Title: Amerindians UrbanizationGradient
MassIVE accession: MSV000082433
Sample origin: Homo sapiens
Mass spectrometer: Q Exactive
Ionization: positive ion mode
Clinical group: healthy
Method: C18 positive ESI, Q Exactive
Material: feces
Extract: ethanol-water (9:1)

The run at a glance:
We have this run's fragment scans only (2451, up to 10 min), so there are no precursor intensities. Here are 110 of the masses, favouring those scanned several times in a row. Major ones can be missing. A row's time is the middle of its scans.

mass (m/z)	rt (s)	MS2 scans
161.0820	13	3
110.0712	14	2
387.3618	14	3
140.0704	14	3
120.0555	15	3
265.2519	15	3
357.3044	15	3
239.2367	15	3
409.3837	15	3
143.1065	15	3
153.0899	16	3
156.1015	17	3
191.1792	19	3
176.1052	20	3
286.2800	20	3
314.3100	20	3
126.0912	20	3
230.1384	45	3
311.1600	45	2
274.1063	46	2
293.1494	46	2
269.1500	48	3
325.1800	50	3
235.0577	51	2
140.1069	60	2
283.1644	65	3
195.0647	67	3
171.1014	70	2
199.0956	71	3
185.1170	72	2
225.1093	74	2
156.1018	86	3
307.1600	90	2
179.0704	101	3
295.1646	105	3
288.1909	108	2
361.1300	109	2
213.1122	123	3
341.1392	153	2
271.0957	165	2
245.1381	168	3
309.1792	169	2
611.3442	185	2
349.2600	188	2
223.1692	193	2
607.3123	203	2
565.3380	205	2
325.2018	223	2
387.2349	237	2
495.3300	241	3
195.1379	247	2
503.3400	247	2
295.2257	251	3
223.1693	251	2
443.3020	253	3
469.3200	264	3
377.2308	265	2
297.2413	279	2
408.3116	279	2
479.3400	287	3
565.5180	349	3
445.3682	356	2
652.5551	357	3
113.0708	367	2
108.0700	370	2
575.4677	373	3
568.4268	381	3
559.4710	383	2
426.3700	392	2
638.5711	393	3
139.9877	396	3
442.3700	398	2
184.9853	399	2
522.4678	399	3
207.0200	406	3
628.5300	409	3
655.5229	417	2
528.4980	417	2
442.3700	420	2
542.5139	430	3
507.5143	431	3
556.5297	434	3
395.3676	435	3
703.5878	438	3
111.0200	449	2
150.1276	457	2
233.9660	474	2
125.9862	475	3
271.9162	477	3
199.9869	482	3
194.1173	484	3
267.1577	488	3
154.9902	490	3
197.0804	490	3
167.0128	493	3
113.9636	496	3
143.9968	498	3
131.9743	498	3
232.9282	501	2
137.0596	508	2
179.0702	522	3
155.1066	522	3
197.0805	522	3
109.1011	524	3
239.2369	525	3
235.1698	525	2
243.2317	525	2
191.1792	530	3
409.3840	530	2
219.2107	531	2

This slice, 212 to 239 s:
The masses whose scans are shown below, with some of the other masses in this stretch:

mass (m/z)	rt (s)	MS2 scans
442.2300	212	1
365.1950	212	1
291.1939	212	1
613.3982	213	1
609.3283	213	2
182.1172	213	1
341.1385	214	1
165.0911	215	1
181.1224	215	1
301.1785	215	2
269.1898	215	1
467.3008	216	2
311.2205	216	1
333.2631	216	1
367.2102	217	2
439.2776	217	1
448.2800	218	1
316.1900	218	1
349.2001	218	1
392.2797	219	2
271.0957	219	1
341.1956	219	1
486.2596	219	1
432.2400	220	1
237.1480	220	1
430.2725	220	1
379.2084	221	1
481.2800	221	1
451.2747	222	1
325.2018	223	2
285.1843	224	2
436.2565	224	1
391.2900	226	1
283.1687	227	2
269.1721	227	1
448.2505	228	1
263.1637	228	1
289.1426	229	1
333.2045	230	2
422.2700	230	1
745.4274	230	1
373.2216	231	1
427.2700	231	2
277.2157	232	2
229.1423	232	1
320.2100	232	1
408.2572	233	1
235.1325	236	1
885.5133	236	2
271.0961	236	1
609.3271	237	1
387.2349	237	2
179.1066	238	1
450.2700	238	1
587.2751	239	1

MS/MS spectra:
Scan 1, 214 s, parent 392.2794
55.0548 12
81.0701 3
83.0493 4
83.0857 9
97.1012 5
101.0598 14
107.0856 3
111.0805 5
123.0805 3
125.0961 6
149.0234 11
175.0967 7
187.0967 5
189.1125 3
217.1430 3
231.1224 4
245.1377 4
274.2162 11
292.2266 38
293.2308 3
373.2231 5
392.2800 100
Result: C23H38NO4+; most likely C23H37NO4 as [M+H]+. No structure assigned. Estimated probability 0.75.
Peak assignments: 392.2800 = precursor | 292.2266 = C18H30NO2+ | 274.2162 = C18H28NO+ | 217.1430 = C11H21O4+ | 189.1125 = C9H17O4+ | 187.0967 = C9H15O4+ | 175.0967 = C8H15O4+ | 149.0234 = C8H5O3+ | 125.0961 = C8H13O+ | 123.0805 = C8H11O+ | 111.0805 = C7H11O+ | 107.0856 = C8H11+ | 101.0598 = C5H9O2+ | 97.1012 = C7H13+ | 83.0857 = C6H11+ | 83.0493 = C5H7O+ | 81.0701 = C6H9+ | 55.0548 = C4H7+

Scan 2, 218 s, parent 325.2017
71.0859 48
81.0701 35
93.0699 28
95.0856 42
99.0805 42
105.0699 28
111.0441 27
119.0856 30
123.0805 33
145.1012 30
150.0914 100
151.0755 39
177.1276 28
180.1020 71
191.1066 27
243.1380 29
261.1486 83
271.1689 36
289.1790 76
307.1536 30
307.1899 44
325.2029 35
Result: Ion formula C18H29O5+; adduct and structure open. A better scan would help confirm this. Estimated probability 0.90.
Peak assignments: 325.2029 = precursor | 307.1899 = C18H27O4+ | 289.1790 = C18H25O3+ | 271.1689 = C18H23O2+ | 261.1486 = C16H21O3+ | 243.1380 = C16H19O2+ | 191.1066 = C12H15O2+ | 177.1276 = C12H17O+ | 151.0755 = C9H11O2+ | 145.1012 = C11H13+ | 123.0805 = C8H11O+ | 119.0856 = C9H11+ | 111.0441 = C6H7O2+ | 105.0699 = C8H9+ | 99.0805 = C6H11O+ | 95.0856 = C7H11+ | 93.0699 = C7H9+ | 81.0701 = C6H9+ | 71.0859 = C5H11+

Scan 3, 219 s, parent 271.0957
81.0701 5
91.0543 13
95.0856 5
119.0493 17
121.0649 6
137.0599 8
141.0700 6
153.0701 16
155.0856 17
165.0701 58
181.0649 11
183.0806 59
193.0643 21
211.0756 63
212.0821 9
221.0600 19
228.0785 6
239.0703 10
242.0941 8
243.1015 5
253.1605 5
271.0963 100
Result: [M+H]+ of C16H14O4; a weak lead is COc1cc(C=Cc2ccc(O)c(C=O)c2)ccc1O or something close to it. Estimated probability 0.51. Class: Stilbenes.
Peak assignments: 271.0963 = precursor | 243.1015 = C15H15O3+ | 242.0941 = C15H14O3+• | 239.0703 = C15H11O3+ | 221.0600 = C15H9O2+ | 212.0821 = C14H12O2+• | 211.0756 = C14H11O2+ | 193.0643 = C14H9O+ | 183.0806 = C13H11O+ | 181.0649 = C13H9O+ | 165.0701 = C13H9+ | 155.0856 = C12H11+ | 153.0701 = C12H9+ | 141.0700 = C11H9+ | 137.0599 = C8H9O2+ | 121.0649 = C8H9O+ | 119.0493 = C8H7O+ | 91.0543 = C7H7+ | 81.0701 = C6H9+
Candidates for C16H14O4 [M+H]+, with the chance of each: COc1cc(C=Cc2ccc(O)c(C=O)c2)ccc1O (12%) | COc1cc(C=Cc2ccc(O)cc2)cc(C=O)c1O (in silico) (5%) | something else (83%)

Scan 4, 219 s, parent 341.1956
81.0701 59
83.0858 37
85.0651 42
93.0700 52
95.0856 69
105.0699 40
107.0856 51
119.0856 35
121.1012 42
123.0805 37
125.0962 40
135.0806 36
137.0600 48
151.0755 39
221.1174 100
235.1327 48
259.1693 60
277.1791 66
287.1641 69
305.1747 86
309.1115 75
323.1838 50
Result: Best ion formula, uncertain: C18H29O6+. Estimated probability 0.89.
Peak assignments: 323.1838 = C18H27O5+ | 305.1747 = C18H25O4+ | 287.1641 = C18H23O3+ | 277.1791 = C17H25O3+ | 259.1693 = C17H23O2+ | 235.1327 = C14H19O3+ | 221.1174 = C13H17O3+ | 151.0755 = C9H11O2+ | 137.0600 = C8H9O2+ | 135.0806 = C9H11O+ | 125.0962 = C8H13O+ | 123.0805 = C8H11O+ | 119.0856 = C9H11+ | 107.0856 = C8H11+ | 105.0699 = C8H9+ | 95.0856 = C7H11+ | 93.0700 = C7H9+ | 85.0651 = C5H9O+ | 83.0858 = C6H11+ | 81.0701 = C6H9+

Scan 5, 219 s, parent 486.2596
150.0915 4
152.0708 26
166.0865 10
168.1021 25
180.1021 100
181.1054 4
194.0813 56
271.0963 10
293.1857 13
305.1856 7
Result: C26H36N3O6+; most likely C26H35N3O6 as [M+H]+. No structure assigned. Estimated probability 0.81.
Peak assignments: 305.1856 = C17H25N2O3+ | 293.1857 = C16H25N2O3+ | 271.0963 = C16H15O4+ | 194.0813 = C10H12NO3+ | 180.1021 = C10H14NO2+ | 168.1021 = C9H14NO2+ | 166.0865 = C9H12NO2+ | 152.0708 = C8H10NO2+ | 150.0915 = C9H12NO+
Candidates for C26H35N3O6 [M+H]+, with the chance of each: CCC1C(=O)NC(Cc2[nH]c(Cc3[nH]c(C=O)c(C)c3CCC(=O)O)c(CCC(=O)O)c2C)C1C (in silico) (12%) | something else (88%)

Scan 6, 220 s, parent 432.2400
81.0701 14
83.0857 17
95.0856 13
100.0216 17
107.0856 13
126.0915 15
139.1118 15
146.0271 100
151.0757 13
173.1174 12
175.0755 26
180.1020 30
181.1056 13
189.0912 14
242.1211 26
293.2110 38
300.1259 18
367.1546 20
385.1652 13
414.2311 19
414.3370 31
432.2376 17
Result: C21H38NO6S+; most likely C21H37NO6S as [M+H]+. No structure assigned. A better scan would help confirm this. Estimated probability 0.82.
Peak assignments: 432.2376 = precursor | 414.2311 = C21H36NO5S+ | 300.1259 = C14H22NO4S+ | 293.2110 = C18H29O3+ | 242.1211 = C12H20NO2S+ | 189.0912 = C12H13O2+ | 180.1020 = C10H14NO2+ | 175.0755 = C11H11O2+ | 173.1174 = C9H17O3+ | 151.0757 = C9H11O2+ | 146.0271 = C5H8NO2S+ | 139.1118 = C9H15O+ | 126.0915 = C7H12NO+ | 107.0856 = C8H11+ | 100.0216 = C4H6NS+ | 95.0856 = C7H11+ | 83.0857 = C6H11+ | 81.0701 = C6H9+

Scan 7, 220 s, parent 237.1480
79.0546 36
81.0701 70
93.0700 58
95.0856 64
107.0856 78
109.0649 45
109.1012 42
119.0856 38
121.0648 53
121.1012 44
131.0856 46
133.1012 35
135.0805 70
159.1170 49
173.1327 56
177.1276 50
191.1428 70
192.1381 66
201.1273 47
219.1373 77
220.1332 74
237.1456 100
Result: Losses from the precursor: H2O to 219.1373, CH2O2 to 191.1428, C2H4O2 to 177.1276, CH2O2 + H2O to 173.1327. Low-mass fragments fit 173.1327 C13H17+, 159.1170 C12H15+, 131.0856 C10H11+, 119.0856 C9H11+, 109.1012 C8H13+, 107.0856 C8H11+, 95.0856 C7H11+, 93.0700 C7H9+, 81.0701 C6H9+, 79.0546 C6H7+. Formula: undetermined. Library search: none.

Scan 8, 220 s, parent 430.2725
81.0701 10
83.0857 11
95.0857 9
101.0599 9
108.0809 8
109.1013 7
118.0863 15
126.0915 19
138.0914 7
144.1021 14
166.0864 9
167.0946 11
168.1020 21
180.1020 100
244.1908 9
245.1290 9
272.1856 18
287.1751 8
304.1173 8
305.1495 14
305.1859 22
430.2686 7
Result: Low-mass fragments fit 118.0863 C5H12NO2+, 109.1013 C8H13+, 108.0809 C7H10N+, 95.0857 C7H11+, 83.0857 C6H11+, 81.0701 C6H9+. Formula: undetermined. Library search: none.

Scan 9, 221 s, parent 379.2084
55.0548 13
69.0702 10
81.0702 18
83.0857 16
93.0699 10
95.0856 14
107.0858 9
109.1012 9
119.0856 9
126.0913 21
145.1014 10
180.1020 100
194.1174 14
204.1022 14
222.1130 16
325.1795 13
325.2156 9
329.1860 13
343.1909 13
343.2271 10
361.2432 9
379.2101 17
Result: Best ion formula, uncertain: C21H31O6+. A better scan would help confirm this. Some main peaks are unassigned, so the spectrum may be mixed.

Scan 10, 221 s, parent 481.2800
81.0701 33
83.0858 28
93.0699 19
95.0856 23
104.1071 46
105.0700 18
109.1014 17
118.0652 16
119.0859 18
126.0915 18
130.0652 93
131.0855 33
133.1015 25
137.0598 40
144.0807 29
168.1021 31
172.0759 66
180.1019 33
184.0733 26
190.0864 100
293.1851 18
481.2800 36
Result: Low-mass fragments fit 144.0807 C10H10N+, 131.0855 C10H11+, 130.0652 C9H8N+, 119.0859 C9H11+, 118.0652 C8H8N+, 109.1014 C8H13+, 105.0700 C8H9+, 104.1071 C5H14NO+, 95.0856 C7H11+, 93.0699 C7H9+, 83.0858 C6H11+, 81.0701 C6H9+. Often a marker: 130.0652 (indole methylene), 104.1071 (choline); isomers are possible. Formula: undetermined. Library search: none.

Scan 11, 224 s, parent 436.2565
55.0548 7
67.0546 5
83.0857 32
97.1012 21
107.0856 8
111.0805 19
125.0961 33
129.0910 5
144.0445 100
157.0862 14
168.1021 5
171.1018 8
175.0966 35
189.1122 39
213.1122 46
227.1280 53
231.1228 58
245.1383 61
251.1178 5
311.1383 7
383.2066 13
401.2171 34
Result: Low-mass fragments fit 107.0856 C8H11+, 97.1012 C7H13+, 83.0857 C6H11+, 55.0548 C4H7+. Formula: undetermined. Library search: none.

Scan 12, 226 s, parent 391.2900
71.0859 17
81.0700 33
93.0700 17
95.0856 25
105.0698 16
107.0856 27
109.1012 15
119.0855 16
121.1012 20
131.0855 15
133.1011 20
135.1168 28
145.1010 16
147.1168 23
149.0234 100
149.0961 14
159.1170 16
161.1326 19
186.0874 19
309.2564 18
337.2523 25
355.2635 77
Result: Low-mass fragments fit 161.1326 C12H17+, 159.1170 C12H15+, 147.1168 C11H15+, 145.1010 C11H13+, 131.0855 C10H11+, 119.0855 C9H11+, 109.1012 C8H13+, 107.0856 C8H11+, 105.0698 C8H9+, 95.0856 C7H11+, 93.0700 C7H9+, 81.0700 C6H9+, 71.0859 C5H11+. Formula: undetermined. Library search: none.

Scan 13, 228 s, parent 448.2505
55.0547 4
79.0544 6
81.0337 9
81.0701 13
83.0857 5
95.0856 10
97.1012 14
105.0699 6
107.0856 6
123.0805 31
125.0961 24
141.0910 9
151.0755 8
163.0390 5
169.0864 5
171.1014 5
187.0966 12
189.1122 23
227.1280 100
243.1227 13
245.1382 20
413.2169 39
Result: Best ion formula, uncertain: C21H38NO9+.
Peak assignments: 413.2169 = C21H33O8+ | 245.1382 = C12H21O5+ | 243.1227 = C12H19O5+ | 227.1280 = C12H19O4+ | 189.1122 = C9H17O4+ | 187.0966 = C9H15O4+ | 171.1014 = C9H15O3+ | 169.0864 = C9H13O3+ | 163.0390 = C9H7O3+ | 151.0755 = C9H11O2+ | 141.0910 = C8H13O2+ | 125.0961 = C8H13O+ | 123.0805 = C8H11O+ | 107.0856 = C8H11+ | 105.0699 = C8H9+ | 97.1012 = C7H13+ | 95.0856 = C7H11+ | 83.0857 = C6H11+ | 81.0701 = C6H9+ | 81.0337 = C5H5O+ | 79.0544 = C6H7+ | 55.0547 = C4H7+

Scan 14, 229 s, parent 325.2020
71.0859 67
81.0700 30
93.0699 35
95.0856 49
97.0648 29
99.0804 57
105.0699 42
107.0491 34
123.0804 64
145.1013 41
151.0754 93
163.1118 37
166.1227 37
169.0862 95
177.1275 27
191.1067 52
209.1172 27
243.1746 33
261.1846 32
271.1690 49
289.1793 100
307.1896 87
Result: Ion formula C18H29O5+; adduct and structure open. Estimated probability 1.00.
Peak assignments: 307.1896 = C18H27O4+ | 289.1793 = C18H25O3+ | 271.1690 = C18H23O2+ | 261.1846 = C17H25O2+ | 243.1746 = C17H23O+ | 209.1172 = C12H17O3+ | 191.1067 = C12H15O2+ | 177.1275 = C12H17O+ | 169.0862 = C9H13O3+ | 163.1118 = C11H15O+ | 151.0754 = C9H11O2+ | 145.1013 = C11H13+ | 123.0804 = C8H11O+ | 107.0491 = C7H7O+ | 105.0699 = C8H9+ | 99.0804 = C6H11O+ | 97.0648 = C6H9O+ | 95.0856 = C7H11+ | 93.0699 = C7H9+ | 81.0700 = C6H9+ | 71.0859 = C5H11+

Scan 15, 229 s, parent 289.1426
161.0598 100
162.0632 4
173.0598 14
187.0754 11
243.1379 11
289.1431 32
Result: Tentatively CC1(C(=O)O)CCCC2(C)c3ccc(O)cc3C(=O)CC12 (C17H20O4, [M+H]+). Estimated probability 0.66. Class: Prenol lipids.
Peak assignments: 289.1431 = precursor | 243.1379 = C16H19O2+ | 187.0754 = C12H11O2+ | 173.0598 = C11H9O2+ | 161.0598 = C10H9O2+
Candidates for C17H20O4 [M+H]+, with the chance of each: CC1(C(=O)O)CCCC2(C)c3ccc(O)cc3C(=O)CC12 (66%) | CC1(C(=O)O)CCCC2(C)c3cc(O)ccc3C(=O)CC12 (in silico) (3%) | something else (31%)

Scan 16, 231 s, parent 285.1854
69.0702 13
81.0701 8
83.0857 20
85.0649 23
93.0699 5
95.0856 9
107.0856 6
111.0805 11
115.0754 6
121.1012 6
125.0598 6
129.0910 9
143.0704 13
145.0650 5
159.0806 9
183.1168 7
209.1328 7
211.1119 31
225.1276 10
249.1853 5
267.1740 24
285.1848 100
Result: Ion formula C19H25O2+; adduct and structure open. Estimated probability 1.00.
Peak assignments: 285.1848 = precursor | 267.1740 = C19H23O+ | 225.1276 = C16H17O+ | 211.1119 = C15H15O+ | 209.1328 = C16H17+ | 183.1168 = C14H15+ | 159.0806 = C11H11O+ | 145.0650 = C10H9O+ | 129.0910 = C7H13O2+ | 125.0598 = C7H9O2+ | 115.0754 = C6H11O2+ | 111.0805 = C7H11O+ | 107.0856 = C8H11+ | 95.0856 = C7H11+ | 93.0699 = C7H9+ | 85.0649 = C5H9O+ | 83.0857 = C6H11+ | 81.0701 = C6H9+ | 69.0702 = C5H9+

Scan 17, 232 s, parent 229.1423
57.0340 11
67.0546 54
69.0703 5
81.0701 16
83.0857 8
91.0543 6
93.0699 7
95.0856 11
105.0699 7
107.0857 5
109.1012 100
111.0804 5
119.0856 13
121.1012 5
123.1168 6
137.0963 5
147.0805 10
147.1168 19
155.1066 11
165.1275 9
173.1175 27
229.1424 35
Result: C12H21O4+; most likely C12H20O4 as [M+H]+. No structure assigned. A better scan would help confirm this. Estimated probability 0.87.
Peak assignments: 229.1424 = precursor | 173.1175 = C9H17O3+ | 165.1275 = C11H17O+ | 155.1066 = C9H15O2+ | 147.1168 = C11H15+ | 147.0805 = C10H11O+ | 137.0963 = C9H13O+ | 123.1168 = C9H15+ | 119.0856 = C9H11+ | 111.0804 = C7H11O+ | 109.1012 = C8H13+ | 107.0857 = C8H11+ | 105.0699 = C8H9+ | 95.0856 = C7H11+ | 93.0699 = C7H9+ | 91.0543 = C7H7+ | 83.0857 = C6H11+ | 81.0701 = C6H9+ | 69.0703 = C5H9+ | 67.0546 = C5H7+ | 57.0340 = C3H5O+

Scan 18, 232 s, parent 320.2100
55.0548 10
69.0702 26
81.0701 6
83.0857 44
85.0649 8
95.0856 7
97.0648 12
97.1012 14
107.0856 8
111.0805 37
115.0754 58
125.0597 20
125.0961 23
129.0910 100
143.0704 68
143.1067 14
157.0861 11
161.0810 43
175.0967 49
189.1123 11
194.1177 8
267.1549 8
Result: Low-mass fragments fit 107.0856 C8H11+, 97.1012 C7H13+, 95.0856 C7H11+, 83.0857 C6H11+, 81.0701 C6H9+, 69.0702 C5H9+, 55.0548 C4H7+. Formula: undetermined. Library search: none.

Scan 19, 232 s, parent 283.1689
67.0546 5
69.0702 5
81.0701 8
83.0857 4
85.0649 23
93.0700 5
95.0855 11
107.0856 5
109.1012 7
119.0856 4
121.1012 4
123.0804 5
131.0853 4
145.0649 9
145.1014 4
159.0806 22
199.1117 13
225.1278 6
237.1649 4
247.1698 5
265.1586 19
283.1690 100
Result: Ion formula C19H23O2+; adduct and structure open. Estimated probability 0.99.
Peak assignments: 283.1690 = precursor | 265.1586 = C19H21O+ | 237.1649 = C18H21+ | 225.1278 = C16H17O+ | 199.1117 = C14H15O+ | 159.0806 = C11H11O+ | 145.1014 = C11H13+ | 145.0649 = C10H9O+ | 131.0853 = C10H11+ | 123.0804 = C8H11O+ | 119.0856 = C9H11+ | 109.1012 = C8H13+ | 107.0856 = C8H11+ | 95.0855 = C7H11+ | 93.0700 = C7H9+ | 85.0649 = C5H9O+ | 83.0857 = C6H11+ | 81.0701 = C6H9+ | 69.0702 = C5H9+ | 67.0546 = C5H7+

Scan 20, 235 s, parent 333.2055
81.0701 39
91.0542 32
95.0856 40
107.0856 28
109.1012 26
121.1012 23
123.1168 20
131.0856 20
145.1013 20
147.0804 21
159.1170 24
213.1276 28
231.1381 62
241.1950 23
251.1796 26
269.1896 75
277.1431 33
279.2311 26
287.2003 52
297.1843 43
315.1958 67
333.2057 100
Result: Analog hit: 12,15-dihydroxy-7-methyl-8-oxabicyclo[11.3.0]hexadeca-2,10-dien-9-one | CC1CCCC=CC2CC(O)CC2C(O)C=CC(=O)O1 | [M+H-H2O]+ | delta +70.0419 | +C4H6O. 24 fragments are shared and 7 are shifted. That gives C20H29O4+. The scaffold is a hypothesis.
Peak assignments: 333.2057 = precursor | 315.1958 = C20H27O3+ | 297.1843 = C20H25O2+ | 287.2003 = C19H27O2+ | 269.1896 = C19H25O+ | 213.1276 = C15H17O+ | 159.1170 = C12H15+ | 147.0804 = C10H11O+ | 145.1013 = C11H13+ | 131.0856 = C10H11+ | 123.1168 = C9H15+ | 109.1012 = C8H13+ | 107.0856 = C8H11+ | 95.0856 = C7H11+ | 91.0542 = C7H7+ | 81.0701 = C6H9+

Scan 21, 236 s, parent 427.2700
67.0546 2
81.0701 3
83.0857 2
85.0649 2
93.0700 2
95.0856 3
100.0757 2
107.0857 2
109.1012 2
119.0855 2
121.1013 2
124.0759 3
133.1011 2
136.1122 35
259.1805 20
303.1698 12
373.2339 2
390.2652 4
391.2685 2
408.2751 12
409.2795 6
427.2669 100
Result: Best ion formula, uncertain: C23H39O7+. A better scan would help confirm this.

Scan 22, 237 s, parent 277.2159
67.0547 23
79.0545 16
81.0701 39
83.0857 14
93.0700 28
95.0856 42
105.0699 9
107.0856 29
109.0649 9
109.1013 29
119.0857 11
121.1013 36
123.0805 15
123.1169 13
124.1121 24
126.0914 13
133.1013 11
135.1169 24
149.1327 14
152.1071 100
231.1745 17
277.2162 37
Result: Ion formula C18H29O2+; adduct and structure open. Estimated probability 1.00.
Peak assignments: 277.2162 = precursor | 231.1745 = C16H23O+ | 149.1327 = C11H17+ | 123.1169 = C9H15+ | 123.0805 = C8H11O+ | 119.0857 = C9H11+ | 109.1013 = C8H13+ | 109.0649 = C7H9O+ | 107.0856 = C8H11+ | 105.0699 = C8H9+ | 95.0856 = C7H11+ | 93.0700 = C7H9+ | 83.0857 = C6H11+ | 81.0701 = C6H9+ | 79.0545 = C6H7+ | 67.0547 = C5H7+

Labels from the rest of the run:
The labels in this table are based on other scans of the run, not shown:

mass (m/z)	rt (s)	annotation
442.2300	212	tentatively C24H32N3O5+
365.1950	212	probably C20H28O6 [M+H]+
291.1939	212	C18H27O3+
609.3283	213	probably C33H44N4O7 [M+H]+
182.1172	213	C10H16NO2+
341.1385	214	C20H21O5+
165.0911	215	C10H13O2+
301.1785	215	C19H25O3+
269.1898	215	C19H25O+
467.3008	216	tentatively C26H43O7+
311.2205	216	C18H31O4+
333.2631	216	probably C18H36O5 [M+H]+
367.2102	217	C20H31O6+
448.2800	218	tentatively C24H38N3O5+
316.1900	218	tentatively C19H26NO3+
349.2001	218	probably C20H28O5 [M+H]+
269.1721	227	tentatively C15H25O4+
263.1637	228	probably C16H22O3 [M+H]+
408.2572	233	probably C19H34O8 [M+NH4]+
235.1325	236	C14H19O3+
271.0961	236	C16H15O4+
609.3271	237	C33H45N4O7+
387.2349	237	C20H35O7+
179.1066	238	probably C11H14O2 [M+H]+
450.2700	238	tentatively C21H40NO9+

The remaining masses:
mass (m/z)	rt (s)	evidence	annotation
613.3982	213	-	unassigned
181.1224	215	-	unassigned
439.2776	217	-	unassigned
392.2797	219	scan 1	probably C23H37NO4 [M+H]+
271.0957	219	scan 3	tentatively COc1cc(C=Cc2ccc(O)c(C=O)c2)ccc1O or an isomer, C16H14O4 [M+H]+
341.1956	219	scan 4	tentatively C18H29O6+
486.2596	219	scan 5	probably C26H35N3O6 [M+H]+
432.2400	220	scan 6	probably C21H37NO6S [M+H]+
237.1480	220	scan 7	unassigned
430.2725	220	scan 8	unassigned
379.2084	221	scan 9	tentatively C21H31O6+ (the spectrum may be mixed)
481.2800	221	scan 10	unassigned
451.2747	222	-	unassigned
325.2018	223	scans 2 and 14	probably C18H29O5+
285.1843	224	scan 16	C19H25O2+
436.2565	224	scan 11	unassigned
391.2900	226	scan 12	unassigned
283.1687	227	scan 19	C19H23O2+
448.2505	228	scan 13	tentatively C21H38NO9+
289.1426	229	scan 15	tentatively CC1(C(=O)O)CCCC2(C)c3ccc(O)cc3C(=O)CC12, C17H20O4 [M+H]+
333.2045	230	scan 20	C20H29O4+
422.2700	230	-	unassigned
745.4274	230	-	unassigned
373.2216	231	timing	probably [M+H-H2O]+ of the molecule that gives 408.2572 (C19H34O8)
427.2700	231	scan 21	tentatively C23H39O7+
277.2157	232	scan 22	C18H29O2+
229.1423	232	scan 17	probably C12H20O4 [M+H]+
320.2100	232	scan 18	unassigned
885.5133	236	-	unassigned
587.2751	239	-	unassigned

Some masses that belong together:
- At 233 s, 2 masses probably come from one molecule, C19H34O8: 408.2572 [M+NH4]+ and 373.2216 [M+H-H2O]+.